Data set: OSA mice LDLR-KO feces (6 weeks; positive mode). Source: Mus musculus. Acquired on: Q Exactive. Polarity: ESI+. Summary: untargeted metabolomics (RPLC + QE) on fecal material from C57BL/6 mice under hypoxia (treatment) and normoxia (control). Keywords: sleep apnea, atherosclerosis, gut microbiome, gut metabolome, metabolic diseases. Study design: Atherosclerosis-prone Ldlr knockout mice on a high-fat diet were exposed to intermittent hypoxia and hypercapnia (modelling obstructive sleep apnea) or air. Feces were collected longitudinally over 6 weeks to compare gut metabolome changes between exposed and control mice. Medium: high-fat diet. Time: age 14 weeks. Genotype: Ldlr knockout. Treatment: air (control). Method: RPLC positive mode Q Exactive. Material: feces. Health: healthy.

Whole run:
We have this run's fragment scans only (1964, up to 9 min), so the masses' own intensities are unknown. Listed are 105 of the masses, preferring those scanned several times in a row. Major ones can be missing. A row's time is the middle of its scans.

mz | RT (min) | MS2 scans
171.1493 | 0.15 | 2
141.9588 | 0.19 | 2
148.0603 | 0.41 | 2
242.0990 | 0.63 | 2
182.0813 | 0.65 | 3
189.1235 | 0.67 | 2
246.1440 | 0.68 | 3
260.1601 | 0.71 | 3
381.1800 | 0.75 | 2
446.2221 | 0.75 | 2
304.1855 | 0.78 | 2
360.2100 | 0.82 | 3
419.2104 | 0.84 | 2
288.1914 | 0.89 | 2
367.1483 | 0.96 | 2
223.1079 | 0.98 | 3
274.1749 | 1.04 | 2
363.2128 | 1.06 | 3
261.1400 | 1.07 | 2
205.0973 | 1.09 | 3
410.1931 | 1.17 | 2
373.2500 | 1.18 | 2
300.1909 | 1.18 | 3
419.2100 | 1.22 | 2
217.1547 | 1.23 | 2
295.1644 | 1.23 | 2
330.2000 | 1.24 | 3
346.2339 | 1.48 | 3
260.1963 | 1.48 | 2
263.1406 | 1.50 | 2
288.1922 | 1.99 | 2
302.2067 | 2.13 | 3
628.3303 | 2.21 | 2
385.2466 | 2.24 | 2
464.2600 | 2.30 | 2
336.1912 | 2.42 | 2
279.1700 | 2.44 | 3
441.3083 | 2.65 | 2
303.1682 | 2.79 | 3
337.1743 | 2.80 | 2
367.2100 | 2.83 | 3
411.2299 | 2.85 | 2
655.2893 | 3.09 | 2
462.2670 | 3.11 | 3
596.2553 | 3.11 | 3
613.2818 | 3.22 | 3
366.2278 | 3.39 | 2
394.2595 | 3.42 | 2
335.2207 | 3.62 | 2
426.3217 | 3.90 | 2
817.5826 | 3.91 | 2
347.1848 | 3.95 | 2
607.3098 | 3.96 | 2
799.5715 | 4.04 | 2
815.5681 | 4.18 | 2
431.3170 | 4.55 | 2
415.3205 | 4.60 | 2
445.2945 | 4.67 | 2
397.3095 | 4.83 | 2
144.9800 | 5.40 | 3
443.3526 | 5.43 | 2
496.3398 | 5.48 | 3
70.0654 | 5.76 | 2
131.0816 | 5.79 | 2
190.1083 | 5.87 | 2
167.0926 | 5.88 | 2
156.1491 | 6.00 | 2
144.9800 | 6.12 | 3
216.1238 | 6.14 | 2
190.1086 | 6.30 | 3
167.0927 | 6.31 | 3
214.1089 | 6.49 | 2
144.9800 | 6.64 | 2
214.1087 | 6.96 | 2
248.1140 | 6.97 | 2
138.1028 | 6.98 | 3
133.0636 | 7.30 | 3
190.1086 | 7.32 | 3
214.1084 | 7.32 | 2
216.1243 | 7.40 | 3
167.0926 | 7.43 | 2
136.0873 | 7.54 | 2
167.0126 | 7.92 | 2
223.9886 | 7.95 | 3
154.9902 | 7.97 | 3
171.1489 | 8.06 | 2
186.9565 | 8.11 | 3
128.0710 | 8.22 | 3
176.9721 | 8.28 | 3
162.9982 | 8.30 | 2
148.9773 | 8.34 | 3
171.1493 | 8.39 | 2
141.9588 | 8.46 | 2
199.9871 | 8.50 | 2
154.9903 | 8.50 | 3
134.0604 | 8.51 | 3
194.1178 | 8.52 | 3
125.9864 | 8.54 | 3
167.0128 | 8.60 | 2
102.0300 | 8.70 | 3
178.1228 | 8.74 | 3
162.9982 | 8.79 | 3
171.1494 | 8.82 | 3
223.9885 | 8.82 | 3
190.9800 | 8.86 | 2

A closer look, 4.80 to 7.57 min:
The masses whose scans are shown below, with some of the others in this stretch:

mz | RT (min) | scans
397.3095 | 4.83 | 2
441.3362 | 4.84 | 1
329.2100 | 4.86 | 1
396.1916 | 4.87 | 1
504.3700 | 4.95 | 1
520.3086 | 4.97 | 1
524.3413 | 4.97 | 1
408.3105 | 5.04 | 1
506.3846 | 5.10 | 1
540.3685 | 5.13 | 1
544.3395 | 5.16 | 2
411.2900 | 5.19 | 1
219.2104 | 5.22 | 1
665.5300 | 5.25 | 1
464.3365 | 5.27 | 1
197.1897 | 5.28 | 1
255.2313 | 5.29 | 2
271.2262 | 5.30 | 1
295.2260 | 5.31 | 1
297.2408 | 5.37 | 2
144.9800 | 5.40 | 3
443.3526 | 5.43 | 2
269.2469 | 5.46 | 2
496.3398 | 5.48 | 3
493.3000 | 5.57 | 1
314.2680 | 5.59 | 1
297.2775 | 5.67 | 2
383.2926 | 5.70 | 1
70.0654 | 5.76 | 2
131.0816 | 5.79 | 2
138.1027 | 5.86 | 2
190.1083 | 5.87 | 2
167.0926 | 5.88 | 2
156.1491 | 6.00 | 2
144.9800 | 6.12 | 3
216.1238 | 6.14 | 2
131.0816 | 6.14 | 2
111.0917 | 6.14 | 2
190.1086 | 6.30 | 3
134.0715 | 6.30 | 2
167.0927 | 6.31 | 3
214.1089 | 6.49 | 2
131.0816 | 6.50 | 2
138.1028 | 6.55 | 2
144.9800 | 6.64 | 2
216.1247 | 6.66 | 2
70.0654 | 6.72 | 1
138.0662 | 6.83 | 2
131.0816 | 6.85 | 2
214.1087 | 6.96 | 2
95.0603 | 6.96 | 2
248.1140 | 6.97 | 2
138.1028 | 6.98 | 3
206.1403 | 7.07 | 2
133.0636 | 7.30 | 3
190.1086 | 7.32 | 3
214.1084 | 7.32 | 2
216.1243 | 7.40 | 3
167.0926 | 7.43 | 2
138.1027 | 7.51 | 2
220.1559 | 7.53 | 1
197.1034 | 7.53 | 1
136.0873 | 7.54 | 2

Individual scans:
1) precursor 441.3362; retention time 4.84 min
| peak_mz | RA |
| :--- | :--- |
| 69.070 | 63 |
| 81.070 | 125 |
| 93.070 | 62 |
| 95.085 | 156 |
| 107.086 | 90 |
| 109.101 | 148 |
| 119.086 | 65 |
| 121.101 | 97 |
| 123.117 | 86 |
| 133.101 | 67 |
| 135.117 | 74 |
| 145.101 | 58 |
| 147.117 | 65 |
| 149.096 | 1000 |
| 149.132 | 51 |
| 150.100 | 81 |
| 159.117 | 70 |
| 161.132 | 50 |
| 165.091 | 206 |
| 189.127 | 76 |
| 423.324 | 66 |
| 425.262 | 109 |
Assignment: Composition C29H45O3+; not identified further.
Structure candidates, most likely first:
- 13'-hydroxy-alpha-tocotrienol, CC(=CCCC(C)=CCCC(C)=CCCC1(C)CCc2c(C)c(O)c(C)c(C)c2O1)CO as [M+H]+ 10%
- CC(C)C1=C2C3CCC4C(C)(CCC5C(C)(C)C(O)CCC54C)C3CCC2(C=O)CC1=O as [M+H]+ 6%
- CC(=CCCC(C)=CCCC(C)=CCCC(C)(O)CCc1c(C)c(O)c(C)c(C)c1O)CO as [M+H-H2O]+ 4%
- CC1C(=O)CCC2C3(C)CCC4CC5CC(C)(C)CCC5(C)CC4(C)C3C(=O)CC12C=O as [M+H]+ 3%
- none of these 77%
Assigned peaks:
- 69.070 C5H9+
- 81.070 C6H9+
- 93.070 C7H9+
- 95.085 C7H11+
- 107.086 C8H11+
- 109.101 C8H13+
- 119.086 C9H11+
- 121.101 C9H13+
- 123.117 C9H15+
- 133.101 C10H13+
- 135.117 C10H15+
- 145.101 C11H13+
- 147.117 C11H15+
- 149.096 C10H13O+
- 149.132 C11H17+
- 159.117 C12H15+
- 161.132 C12H17+
- 165.091 C10H13O2+
- 189.127 C13H17O+
- 423.324 C29H43O2+

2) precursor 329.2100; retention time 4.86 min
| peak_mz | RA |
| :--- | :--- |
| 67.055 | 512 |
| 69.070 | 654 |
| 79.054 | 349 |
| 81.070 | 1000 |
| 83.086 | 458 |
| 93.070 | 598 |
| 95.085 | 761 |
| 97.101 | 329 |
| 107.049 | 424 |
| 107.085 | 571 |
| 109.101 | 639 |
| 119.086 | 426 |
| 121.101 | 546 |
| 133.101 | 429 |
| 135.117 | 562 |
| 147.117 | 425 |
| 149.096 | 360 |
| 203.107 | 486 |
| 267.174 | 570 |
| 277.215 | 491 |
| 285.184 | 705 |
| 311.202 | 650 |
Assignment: Best ion formula, uncertain: C21H29O3+.
Assigned peaks:
- 67.055 C5H7+
- 69.070 C5H9+
- 79.054 C6H7+
- 81.070 C6H9+
- 83.086 C6H11+
- 93.070 C7H9+
- 95.085 C7H11+
- 97.101 C7H13+
- 107.049 C7H7O+
- 107.085 C8H11+
- 109.101 C8H13+
- 119.086 C9H11+
- 121.101 C9H13+
- 133.101 C10H13+
- 135.117 C10H15+
- 147.117 C11H15+
- 149.096 C10H13O+
- 203.107 C13H15O2+
- 267.174 C19H23O+
- 285.184 C19H25O2+
- 311.202 C21H27O2+

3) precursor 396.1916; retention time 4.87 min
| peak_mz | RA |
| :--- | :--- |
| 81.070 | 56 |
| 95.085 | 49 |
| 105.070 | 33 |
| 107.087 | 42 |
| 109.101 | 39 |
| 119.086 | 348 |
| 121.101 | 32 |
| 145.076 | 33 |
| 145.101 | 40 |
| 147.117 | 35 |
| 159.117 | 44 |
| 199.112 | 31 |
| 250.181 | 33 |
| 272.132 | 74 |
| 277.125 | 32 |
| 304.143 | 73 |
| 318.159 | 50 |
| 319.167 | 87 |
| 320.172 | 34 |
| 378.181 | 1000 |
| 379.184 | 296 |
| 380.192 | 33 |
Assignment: Best ion formula, uncertain: C22H26N3O4+.
Assigned peaks:
- 81.070 C6H9+
- 95.085 C7H11+
- 107.087 C8H11+
- 119.086 C9H11+
- 145.101 C11H13+
- 159.117 C12H15+
- 304.143 C19H18N3O+
- 318.159 C20H20N3O+
- 378.181 C22H24N3O3+

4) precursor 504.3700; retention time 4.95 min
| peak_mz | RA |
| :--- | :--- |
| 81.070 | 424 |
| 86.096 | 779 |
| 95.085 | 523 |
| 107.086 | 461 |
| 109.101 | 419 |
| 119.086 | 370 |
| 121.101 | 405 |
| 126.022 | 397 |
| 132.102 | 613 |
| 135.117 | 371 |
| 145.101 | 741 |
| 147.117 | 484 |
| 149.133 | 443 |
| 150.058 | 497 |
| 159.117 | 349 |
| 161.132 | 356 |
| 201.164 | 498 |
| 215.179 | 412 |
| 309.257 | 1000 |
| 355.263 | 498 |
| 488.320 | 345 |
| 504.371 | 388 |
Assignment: C30H50NO5+; most likely C30H49NO5 as [M+H]+. No structure assigned. Class: Steroids and steroid derivatives.
Structure candidates for C30H49NO5 [M+H]+, most likely first:
- CC(C)CC(NC(=O)CCC(C)C1CCC2C3CCC4CC(O)CCC4(C)C3CC(=O)C12C)C(=O)O (in silico) 9%
- CCC(C)C(NC(=O)CCC(C)C1CCC2C3CCC4CC(O)CCC4(C)C3CC(=O)C12C)C(=O)O (in silico) 6%
- none of these 85%
Assigned peaks:
- 81.070 C6H9+
- 86.096 C5H12N+
- 95.085 C7H11+
- 107.086 C8H11+
- 109.101 C8H13+
- 119.086 C9H11+
- 121.101 C9H13+
- 132.102 C6H14NO2+
- 135.117 C10H15+
- 145.101 C11H13+
- 147.117 C11H15+
- 149.133 C11H17+
- 159.117 C12H15+
- 161.132 C12H17+
- 201.164 C15H21+
- 215.179 C16H23+
- 309.257 C23H33+
- 355.263 C24H35O2+
- 504.371 C30H50NO5+ precursor

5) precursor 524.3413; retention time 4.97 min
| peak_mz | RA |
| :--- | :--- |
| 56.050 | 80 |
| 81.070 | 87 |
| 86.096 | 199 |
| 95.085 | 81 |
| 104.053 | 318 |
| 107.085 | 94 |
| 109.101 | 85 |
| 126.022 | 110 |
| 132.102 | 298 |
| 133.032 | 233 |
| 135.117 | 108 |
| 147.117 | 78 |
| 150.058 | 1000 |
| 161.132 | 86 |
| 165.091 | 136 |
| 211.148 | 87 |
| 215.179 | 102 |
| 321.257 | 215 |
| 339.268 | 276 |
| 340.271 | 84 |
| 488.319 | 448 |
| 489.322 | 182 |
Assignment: C29H50NO5S+; most likely C29H49NO5S as [M+H]+. No structure assigned. Class: Steroids and steroid derivatives.
Structure candidates for C29H49NO5S [M+H]+, most likely first:
- Met-DCA, CSCCC(NC(=O)CCC(C)C1CCC2C3CCC4CC(O)CCC4(C)C3CC(O)C12C)C(=O)O 22%
- none of these 78%
Assigned peaks:
- 56.050 C3H6N+
- 81.070 C6H9+
- 86.096 C5H12N+
- 95.085 C7H11+
- 104.053 C4H10NS+
- 107.085 C8H11+
- 109.101 C8H13+
- 126.022 C2H8NO3S+
- 132.102 C6H14NO2+
- 133.032 C5H9O2S+
- 135.117 C10H15+
- 147.117 C11H15+
- 150.058 C5H12NO2S+
- 161.132 C12H17+
- 165.091 C10H13O2+
- 211.148 C16H19+
- 215.179 C16H23+
- 339.268 C24H35O+
- 488.319 C29H46NO3S+

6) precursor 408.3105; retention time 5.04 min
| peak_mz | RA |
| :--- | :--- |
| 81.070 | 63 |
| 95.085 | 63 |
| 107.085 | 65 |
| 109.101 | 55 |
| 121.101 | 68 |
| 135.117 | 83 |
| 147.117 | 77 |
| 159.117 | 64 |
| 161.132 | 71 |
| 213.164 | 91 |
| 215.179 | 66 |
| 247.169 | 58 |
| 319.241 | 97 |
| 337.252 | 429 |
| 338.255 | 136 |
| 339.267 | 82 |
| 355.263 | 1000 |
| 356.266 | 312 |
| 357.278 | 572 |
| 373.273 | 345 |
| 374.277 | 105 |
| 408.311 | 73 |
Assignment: Composition C24H42NO4+; not identified further. Class: Steroids and steroid derivatives.
Assigned peaks:
- 81.070 C6H9+
- 95.085 C7H11+
- 107.085 C8H11+
- 109.101 C8H13+
- 121.101 C9H13+
- 135.117 C10H15+
- 147.117 C11H15+
- 159.117 C12H15+
- 161.132 C12H17+
- 213.164 C16H21+
- 215.179 C16H23+
- 247.169 C16H23O2+
- 319.241 C24H31+
- 337.252 C24H33O+
- 355.263 C24H35O2+
- 373.273 C24H37O3+
- 408.311 C24H42NO4+ precursor

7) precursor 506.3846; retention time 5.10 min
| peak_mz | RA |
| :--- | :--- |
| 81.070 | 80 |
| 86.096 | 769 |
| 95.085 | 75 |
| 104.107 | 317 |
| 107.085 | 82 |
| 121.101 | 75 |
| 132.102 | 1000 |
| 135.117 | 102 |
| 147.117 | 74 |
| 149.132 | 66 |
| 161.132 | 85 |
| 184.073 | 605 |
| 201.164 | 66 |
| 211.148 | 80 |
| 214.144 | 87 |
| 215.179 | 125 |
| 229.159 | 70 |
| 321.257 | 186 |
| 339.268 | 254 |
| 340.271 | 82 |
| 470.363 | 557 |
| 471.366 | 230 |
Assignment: C30H51NO5, seen as [M+H]+. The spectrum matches Ile-DCA, CCC(C)C(NC(=O)CCC(C)C1CCC2C3CCC4CC(O)CCC4(C)C3CC(O)C12C)C(=O)O (MSI level 2). The spectrum does not separate it from Ile-CDCA (CCC(C)C(NC(=O)CCC(C)C1CCC2C3C(O)CC4CC(O)CCC4(C)C3CCC12C)C(=O)O).
Assigned peaks:
- 81.070 C6H9+
- 86.096 C5H12N+
- 95.085 C7H11+
- 107.085 C8H11+
- 121.101 C9H13+
- 132.102 C6H14NO2+
- 135.117 C10H15+
- 147.117 C11H15+
- 149.132 C11H17+
- 161.132 C12H17+
- 201.164 C15H21+
- 211.148 C16H19+
- 214.144 C11H20NO3+
- 215.179 C16H23+
- 229.159 C16H21O+
- 470.363 C30H48NO3+

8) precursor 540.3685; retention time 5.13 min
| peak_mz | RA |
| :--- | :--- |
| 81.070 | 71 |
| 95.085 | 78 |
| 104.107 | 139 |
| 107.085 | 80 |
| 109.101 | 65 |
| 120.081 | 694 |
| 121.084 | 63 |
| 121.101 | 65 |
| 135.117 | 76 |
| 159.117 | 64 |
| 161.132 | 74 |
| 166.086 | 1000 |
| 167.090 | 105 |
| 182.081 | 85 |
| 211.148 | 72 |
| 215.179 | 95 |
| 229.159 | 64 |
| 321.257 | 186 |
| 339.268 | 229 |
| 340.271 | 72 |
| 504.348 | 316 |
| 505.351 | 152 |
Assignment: C33H49NO5, seen as [M+H]+. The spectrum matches Phe-DCA, CC(CCC(=O)NC(Cc1ccccc1)C(=O)O)C1CCC2C3CCC4CC(O)CCC4(C)C3CC(O)C12C (MSI level 2). Ambiguous: Phenylalanine conjugated chenodeoxycholic acid (CC(CCC(=O)NC(Cc1ccccc1)C(=O)O)C1CCC2C3C(O)CC4CC(O)CCC4(C)C3CCC12C) fits too.
Assigned peaks:
- 81.070 C6H9+
- 95.085 C7H11+
- 107.085 C8H11+
- 109.101 C8H13+
- 120.081 C8H10N+
- 121.101 C9H13+
- 135.117 C10H15+
- 159.117 C12H15+
- 161.132 C12H17+
- 166.086 C9H12NO2+
- 211.148 C16H19+
- 215.179 C16H23+
- 229.159 C16H21O+
- 321.257 C24H33+
- 339.268 C24H35O+
- 504.348 C33H46NO3+

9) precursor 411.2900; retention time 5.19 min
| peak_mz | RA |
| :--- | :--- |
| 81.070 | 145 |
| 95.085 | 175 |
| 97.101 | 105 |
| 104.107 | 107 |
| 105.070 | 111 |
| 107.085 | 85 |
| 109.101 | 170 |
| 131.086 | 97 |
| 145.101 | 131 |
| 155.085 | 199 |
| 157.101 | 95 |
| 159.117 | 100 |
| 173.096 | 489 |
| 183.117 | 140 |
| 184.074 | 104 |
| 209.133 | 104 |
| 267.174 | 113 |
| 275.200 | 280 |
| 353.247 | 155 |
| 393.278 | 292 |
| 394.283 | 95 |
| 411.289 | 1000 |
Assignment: The ion is best explained as C27H39O3+.
Assigned peaks:
- 81.070 C6H9+
- 95.085 C7H11+
- 97.101 C7H13+
- 105.070 C8H9+
- 107.085 C8H11+
- 109.101 C8H13+
- 131.086 C10H11+
- 145.101 C11H13+
- 155.085 C12H11+
- 157.101 C12H13+
- 159.117 C12H15+
- 173.096 C12H13O+
- 183.117 C14H15+
- 209.133 C16H17+
- 267.174 C19H23O+
- 275.200 C18H27O2+
- 353.247 C24H33O2+
- 393.278 C27H37O2+
- 411.289 C27H39O3+ precursor

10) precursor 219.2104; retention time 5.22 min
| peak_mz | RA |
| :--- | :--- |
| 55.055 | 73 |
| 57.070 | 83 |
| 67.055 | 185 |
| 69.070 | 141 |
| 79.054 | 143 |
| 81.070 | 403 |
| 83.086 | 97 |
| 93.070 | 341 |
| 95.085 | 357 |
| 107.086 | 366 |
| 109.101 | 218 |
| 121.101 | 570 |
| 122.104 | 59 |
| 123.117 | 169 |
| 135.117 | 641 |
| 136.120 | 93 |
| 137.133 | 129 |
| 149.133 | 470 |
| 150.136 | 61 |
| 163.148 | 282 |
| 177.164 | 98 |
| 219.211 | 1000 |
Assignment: Composition C16H27+; not identified further.
Assigned peaks:
- 55.055 C4H7+
- 57.070 C4H9+
- 67.055 C5H7+
- 69.070 C5H9+
- 79.054 C6H7+
- 81.070 C6H9+
- 83.086 C6H11+
- 93.070 C7H9+
- 95.085 C7H11+
- 107.086 C8H11+
- 109.101 C8H13+
- 121.101 C9H13+
- 123.117 C9H15+
- 135.117 C10H15+
- 137.133 C10H17+
- 149.133 C11H17+
- 163.148 C12H19+
- 177.164 C13H21+
- 219.211 C16H27+ precursor

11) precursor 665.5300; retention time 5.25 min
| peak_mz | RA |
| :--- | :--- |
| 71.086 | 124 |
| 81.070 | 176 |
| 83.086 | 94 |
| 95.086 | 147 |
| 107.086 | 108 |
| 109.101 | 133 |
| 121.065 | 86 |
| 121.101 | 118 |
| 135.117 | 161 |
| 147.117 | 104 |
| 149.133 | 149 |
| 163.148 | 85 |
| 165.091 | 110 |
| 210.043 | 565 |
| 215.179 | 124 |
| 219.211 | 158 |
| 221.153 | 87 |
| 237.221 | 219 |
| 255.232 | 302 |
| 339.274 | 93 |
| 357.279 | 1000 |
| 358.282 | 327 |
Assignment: By mass alone: 163.148 C12H19+, 149.133 C11H17+, 147.117 C11H15+, 135.117 C10H15+, 121.101 C9H13+, 109.101 C8H13+, 107.086 C8H11+, 95.086 C7H11+, 83.086 C6H11+, 81.070 C6H9+, 71.086 C5H11+.

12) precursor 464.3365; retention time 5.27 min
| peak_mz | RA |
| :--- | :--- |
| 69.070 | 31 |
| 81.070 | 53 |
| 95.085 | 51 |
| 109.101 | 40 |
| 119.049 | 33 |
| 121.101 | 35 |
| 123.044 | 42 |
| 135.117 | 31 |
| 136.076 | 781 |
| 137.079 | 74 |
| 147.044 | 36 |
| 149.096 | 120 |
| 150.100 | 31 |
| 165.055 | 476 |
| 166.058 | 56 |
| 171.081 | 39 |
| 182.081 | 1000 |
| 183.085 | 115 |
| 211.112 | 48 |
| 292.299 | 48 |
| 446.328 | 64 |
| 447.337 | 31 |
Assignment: C27H46NO5+; most likely C27H45NO5 as [M+H]+. No structure assigned. Class: Carboxylic acids and derivatives.
Assigned peaks:
- 81.070 C6H9+
- 95.085 C7H11+
- 109.101 C8H13+
- 123.044 C7H7O2+
- 136.076 C8H10NO+
- 149.096 C10H13O+
- 165.055 C9H9O3+
- 182.081 C9H12NO3+
- 211.112 C15H15O+
- 292.299 C20H38N+
- 446.328 C27H44NO4+

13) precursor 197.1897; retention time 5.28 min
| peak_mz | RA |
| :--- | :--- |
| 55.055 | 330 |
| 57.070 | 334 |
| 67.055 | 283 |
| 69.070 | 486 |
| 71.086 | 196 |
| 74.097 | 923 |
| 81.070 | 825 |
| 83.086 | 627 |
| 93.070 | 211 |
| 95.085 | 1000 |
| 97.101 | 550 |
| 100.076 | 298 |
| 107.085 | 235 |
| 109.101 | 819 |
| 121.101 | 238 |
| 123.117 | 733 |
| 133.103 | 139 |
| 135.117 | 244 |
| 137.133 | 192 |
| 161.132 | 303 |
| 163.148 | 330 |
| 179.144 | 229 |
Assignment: Composition C13H25O+; not identified further.
Assigned peaks:
- 55.055 C4H7+
- 57.070 C4H9+
- 67.055 C5H7+
- 69.070 C5H9+
- 71.086 C5H11+
- 81.070 C6H9+
- 83.086 C6H11+
- 93.070 C7H9+
- 95.085 C7H11+
- 97.101 C7H13+
- 107.085 C8H11+
- 109.101 C8H13+
- 123.117 C9H15+
- 135.117 C10H15+
- 137.133 C10H17+
- 163.148 C12H19+

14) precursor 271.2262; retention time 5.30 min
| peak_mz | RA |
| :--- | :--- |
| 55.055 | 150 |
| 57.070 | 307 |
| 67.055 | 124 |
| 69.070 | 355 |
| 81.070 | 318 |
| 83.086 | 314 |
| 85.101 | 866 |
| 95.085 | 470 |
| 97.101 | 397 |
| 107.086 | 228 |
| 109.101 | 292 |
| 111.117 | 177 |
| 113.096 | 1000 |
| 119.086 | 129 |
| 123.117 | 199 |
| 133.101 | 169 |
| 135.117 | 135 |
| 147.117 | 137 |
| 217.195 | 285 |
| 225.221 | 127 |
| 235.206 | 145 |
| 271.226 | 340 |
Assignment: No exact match. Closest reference: 9,10-Dihydroxystearic acid, CCCCCCCCC(O)C(O)CCCCCCCC(=O)O ([M+H-H2O]+ 299.2581), shifted by -28.0313 (-C2H4). Ion formula C16H31O3+. Treat the relationship as a lead only.
Assigned peaks:
- 55.055 C4H7+
- 57.070 C4H9+
- 67.055 C5H7+
- 69.070 C5H9+
- 81.070 C6H9+
- 83.086 C6H11+
- 85.101 C6H13+
- 95.085 C7H11+
- 97.101 C7H13+
- 109.101 C8H13+
- 111.117 C8H15+
- 113.096 C7H13O+
- 119.086 C9H11+
- 123.117 C9H15+
- 133.101 C10H13+
- 147.117 C11H15+
- 217.195 C16H25+
- 225.221 C15H29O+
- 235.206 C16H27O+
- 271.226 C16H31O3+ precursor

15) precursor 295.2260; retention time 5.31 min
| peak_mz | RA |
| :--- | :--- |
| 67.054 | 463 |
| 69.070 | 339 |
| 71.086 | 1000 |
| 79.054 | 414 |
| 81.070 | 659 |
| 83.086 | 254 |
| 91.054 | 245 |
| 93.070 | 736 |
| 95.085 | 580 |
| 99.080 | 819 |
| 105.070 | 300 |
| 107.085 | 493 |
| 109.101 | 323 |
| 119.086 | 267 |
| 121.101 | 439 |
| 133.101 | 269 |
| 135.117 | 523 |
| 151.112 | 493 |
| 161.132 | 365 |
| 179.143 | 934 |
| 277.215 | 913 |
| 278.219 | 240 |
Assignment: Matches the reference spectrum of FA 18:3;O: C18H30O3, ion [M+H]+. (fatty acid).
Assigned peaks:
- 67.054 C5H7+
- 69.070 C5H9+
- 71.086 C5H11+
- 79.054 C6H7+
- 81.070 C6H9+
- 83.086 C6H11+
- 91.054 C7H7+
- 93.070 C7H9+
- 95.085 C7H11+
- 99.080 C6H11O+
- 105.070 C8H9+
- 107.085 C8H11+
- 109.101 C8H13+
- 119.086 C9H11+
- 121.101 C9H13+
- 133.101 C10H13+
- 135.117 C10H15+
- 151.112 C10H15O+
- 161.132 C12H17+
- 179.143 C12H19O+
- 277.215 C18H29O2+

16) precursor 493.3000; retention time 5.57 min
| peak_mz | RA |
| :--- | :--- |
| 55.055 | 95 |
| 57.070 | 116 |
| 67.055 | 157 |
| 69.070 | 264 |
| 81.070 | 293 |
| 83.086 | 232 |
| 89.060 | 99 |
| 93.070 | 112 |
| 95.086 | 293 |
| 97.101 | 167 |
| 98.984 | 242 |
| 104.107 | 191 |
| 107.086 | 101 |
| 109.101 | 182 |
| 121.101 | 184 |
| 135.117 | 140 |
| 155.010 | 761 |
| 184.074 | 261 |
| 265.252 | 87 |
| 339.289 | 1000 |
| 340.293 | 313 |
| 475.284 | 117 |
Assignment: By mass alone: 135.117 C10H15+, 121.101 C9H13+, 109.101 C8H13+, 107.086 C8H11+, 104.107 C5H14NO+, 97.101 C7H13+, 95.086 C7H11+, 93.070 C7H9+, 89.060 C4H9O2+, 83.086 C6H11+, 81.070 C6H9+, 69.070 C5H9+, 67.055 C5H7+, 57.070 C4H9+, 55.055 C4H7+. Possible markers: 104.107 (choline).

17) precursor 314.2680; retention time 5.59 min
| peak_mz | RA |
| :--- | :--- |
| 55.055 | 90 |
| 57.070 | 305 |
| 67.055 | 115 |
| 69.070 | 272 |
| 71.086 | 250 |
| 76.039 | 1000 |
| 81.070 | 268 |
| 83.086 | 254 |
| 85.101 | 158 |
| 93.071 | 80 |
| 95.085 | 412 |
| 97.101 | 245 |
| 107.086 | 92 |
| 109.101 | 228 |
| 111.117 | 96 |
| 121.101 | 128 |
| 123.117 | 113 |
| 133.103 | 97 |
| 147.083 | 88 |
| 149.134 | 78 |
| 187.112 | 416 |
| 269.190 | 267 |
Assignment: [M+H]+ of C18H35NO3; a weak lead is N-palmitoylglycine, CCCCCCCCCCCCCCCC(=O)NCC(=O)O or something close to it.
Structure candidates for C18H35NO3 [M+H]+, most likely first:
- N-palmitoylglycine, CCCCCCCCCCCCCCCC(=O)NCC(=O)O 44%
- none of these 56%
Assigned peaks:
- 55.055 C4H7+
- 57.070 C4H9+
- 67.055 C5H7+
- 69.070 C5H9+
- 71.086 C5H11+
- 76.039 C2H6NO2+
- 81.070 C6H9+
- 83.086 C6H11+
- 85.101 C6H13+
- 93.071 C7H9+
- 95.085 C7H11+
- 97.101 C7H13+
- 107.086 C8H11+
- 109.101 C8H13+
- 111.117 C8H15+
- 121.101 C9H13+
- 123.117 C9H15+

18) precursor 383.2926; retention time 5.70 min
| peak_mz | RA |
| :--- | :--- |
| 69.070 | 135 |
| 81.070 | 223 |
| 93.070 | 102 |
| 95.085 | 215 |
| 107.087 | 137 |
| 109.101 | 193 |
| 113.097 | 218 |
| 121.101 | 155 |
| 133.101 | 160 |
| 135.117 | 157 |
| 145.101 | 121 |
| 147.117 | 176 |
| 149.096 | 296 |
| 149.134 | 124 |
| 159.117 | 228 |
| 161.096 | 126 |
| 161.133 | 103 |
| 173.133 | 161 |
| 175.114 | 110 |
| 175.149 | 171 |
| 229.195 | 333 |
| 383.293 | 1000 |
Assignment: By mass alone: 173.133 C13H17+, 161.133 C12H17+, 159.117 C12H15+, 147.117 C11H15+, 145.101 C11H13+, 135.117 C10H15+, 133.101 C10H13+, 121.101 C9H13+, 109.101 C8H13+, 107.087 C8H11+, 95.085 C7H11+, 93.070 C7H9+, 81.070 C6H9+, 69.070 C5H9+.

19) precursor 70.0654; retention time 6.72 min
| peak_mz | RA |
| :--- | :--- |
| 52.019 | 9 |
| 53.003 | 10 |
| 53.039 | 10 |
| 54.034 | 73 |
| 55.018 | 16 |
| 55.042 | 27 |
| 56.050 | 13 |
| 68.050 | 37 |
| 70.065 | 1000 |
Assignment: C4H8N+; most likely C4H7N as [M+H]+. No structure assigned.
Structure candidates for C4H7N [M+H]+, most likely first:
- 1-Pyrroline, C1=NCCC1 15%
- 2-methylcyclopropan-1-imine, CC1CC1=N 4%
- none of these 81%
Assigned peaks:
- 53.039 C4H5+
- 54.034 C3H4N+
- 56.050 C3H6N+
- 70.065 C4H8N+ precursor

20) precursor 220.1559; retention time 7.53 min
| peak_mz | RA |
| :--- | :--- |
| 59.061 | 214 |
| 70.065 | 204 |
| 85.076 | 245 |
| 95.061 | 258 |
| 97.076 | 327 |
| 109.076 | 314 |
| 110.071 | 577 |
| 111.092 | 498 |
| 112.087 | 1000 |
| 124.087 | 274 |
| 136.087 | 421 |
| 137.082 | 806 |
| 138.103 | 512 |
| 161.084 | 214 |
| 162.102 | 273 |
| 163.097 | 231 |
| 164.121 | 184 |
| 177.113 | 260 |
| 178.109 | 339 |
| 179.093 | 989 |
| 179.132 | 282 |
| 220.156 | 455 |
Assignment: Best ion formula, uncertain: C11H18N5+.
Assigned peaks:
- 59.061 C2H7N2+
- 70.065 C4H8N+
- 85.076 C4H9N2+
- 95.061 C5H7N2+
- 97.076 C5H9N2+
- 109.076 C6H9N2+
- 110.071 C5H8N3+
- 111.092 C6H11N2+
- 112.087 C5H10N3+
- 124.087 C6H10N3+
- 136.087 C7H10N3+
- 137.082 C6H9N4+
- 138.103 C7H12N3+
- 162.102 C9H12N3+
- 163.097 C8H11N4+
- 178.109 C8H12N5+
- 220.156 C11H18N5+ precursor

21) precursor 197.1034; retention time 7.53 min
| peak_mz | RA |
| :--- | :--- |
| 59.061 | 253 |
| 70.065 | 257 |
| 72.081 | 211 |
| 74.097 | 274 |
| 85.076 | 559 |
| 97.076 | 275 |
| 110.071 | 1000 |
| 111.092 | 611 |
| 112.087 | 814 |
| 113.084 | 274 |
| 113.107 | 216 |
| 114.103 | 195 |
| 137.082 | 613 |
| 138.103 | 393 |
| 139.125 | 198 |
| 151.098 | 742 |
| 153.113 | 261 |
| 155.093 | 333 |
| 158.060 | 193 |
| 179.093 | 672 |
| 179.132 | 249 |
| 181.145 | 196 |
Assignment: Best ion formula, uncertain: C8H13N4O2+.
Assigned peaks:
- 59.061 C2H7N2+
- 70.065 C4H8N+
- 72.081 C4H10N+
- 85.076 C4H9N2+
- 97.076 C5H9N2+
- 110.071 C5H8N3+
- 111.092 C6H11N2+
- 112.087 C5H10N3+
- 113.107 C6H13N2+
- 114.103 C5H12N3+
- 137.082 C6H9N4+
- 138.103 C7H12N3+
- 151.098 C7H11N4+
- 153.113 C7H13N4+
- 155.093 C6H11N4O+
- 179.093 C8H11N4O+

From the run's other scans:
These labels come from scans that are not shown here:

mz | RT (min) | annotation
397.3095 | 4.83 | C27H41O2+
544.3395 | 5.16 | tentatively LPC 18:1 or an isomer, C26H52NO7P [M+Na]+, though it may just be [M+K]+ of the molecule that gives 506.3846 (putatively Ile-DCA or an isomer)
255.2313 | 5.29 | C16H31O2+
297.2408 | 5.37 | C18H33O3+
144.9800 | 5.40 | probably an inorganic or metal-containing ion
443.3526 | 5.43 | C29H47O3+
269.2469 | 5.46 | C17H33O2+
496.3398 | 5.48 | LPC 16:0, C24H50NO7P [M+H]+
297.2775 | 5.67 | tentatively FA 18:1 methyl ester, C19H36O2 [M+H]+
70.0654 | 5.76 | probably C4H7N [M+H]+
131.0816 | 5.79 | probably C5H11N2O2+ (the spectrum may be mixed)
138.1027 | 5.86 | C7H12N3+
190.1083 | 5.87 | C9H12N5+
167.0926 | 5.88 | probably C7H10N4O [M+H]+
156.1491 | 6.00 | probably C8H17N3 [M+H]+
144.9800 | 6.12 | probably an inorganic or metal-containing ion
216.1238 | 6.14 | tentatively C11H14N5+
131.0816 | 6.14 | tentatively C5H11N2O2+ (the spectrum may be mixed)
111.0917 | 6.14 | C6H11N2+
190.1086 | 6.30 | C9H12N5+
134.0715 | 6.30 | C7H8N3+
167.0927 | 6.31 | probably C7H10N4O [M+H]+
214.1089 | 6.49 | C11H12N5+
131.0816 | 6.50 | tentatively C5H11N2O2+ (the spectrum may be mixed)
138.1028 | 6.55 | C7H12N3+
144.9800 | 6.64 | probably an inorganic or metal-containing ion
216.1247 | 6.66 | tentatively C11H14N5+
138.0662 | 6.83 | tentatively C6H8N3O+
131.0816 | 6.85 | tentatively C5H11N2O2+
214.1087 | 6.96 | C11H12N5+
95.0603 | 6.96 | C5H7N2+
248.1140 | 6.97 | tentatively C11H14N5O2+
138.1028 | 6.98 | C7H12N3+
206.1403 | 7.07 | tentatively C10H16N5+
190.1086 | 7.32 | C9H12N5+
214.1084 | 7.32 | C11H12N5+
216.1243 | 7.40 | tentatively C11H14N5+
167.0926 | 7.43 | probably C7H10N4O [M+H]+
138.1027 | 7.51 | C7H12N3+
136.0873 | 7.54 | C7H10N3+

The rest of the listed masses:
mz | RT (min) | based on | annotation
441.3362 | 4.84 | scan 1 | C29H45O3+
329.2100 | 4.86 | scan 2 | tentatively C21H29O3+
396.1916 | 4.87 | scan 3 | tentatively C22H26N3O4+
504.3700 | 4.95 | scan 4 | probably C30H49NO5 [M+H]+
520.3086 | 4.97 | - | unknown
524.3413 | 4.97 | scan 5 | probably C29H49NO5S [M+H]+
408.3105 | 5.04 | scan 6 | C24H42NO4+
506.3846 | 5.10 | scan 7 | putatively Ile-DCA or an isomer, C30H51NO5 [M+H]+
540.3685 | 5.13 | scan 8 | putatively Phe-DCA or an isomer, C33H49NO5 [M+H]+
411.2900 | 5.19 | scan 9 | C27H39O3+
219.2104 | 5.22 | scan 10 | C16H27+
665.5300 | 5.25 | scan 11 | unknown
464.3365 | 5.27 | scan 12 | probably C27H45NO5 [M+H]+
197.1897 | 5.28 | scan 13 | C13H25O+
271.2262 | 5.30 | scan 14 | C16H31O3+
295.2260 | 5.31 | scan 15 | putatively FA 18:3;O, C18H30O3 [M+H]+
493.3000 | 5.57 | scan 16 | unknown
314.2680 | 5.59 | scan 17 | tentatively N-palmitoylglycine or an isomer, C18H35NO3 [M+H]+
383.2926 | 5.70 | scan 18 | unknown
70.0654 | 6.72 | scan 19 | probably C4H7N [M+H]+
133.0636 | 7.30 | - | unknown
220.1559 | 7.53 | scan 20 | tentatively C11H18N5+
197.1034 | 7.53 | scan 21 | tentatively C8H13N4O2+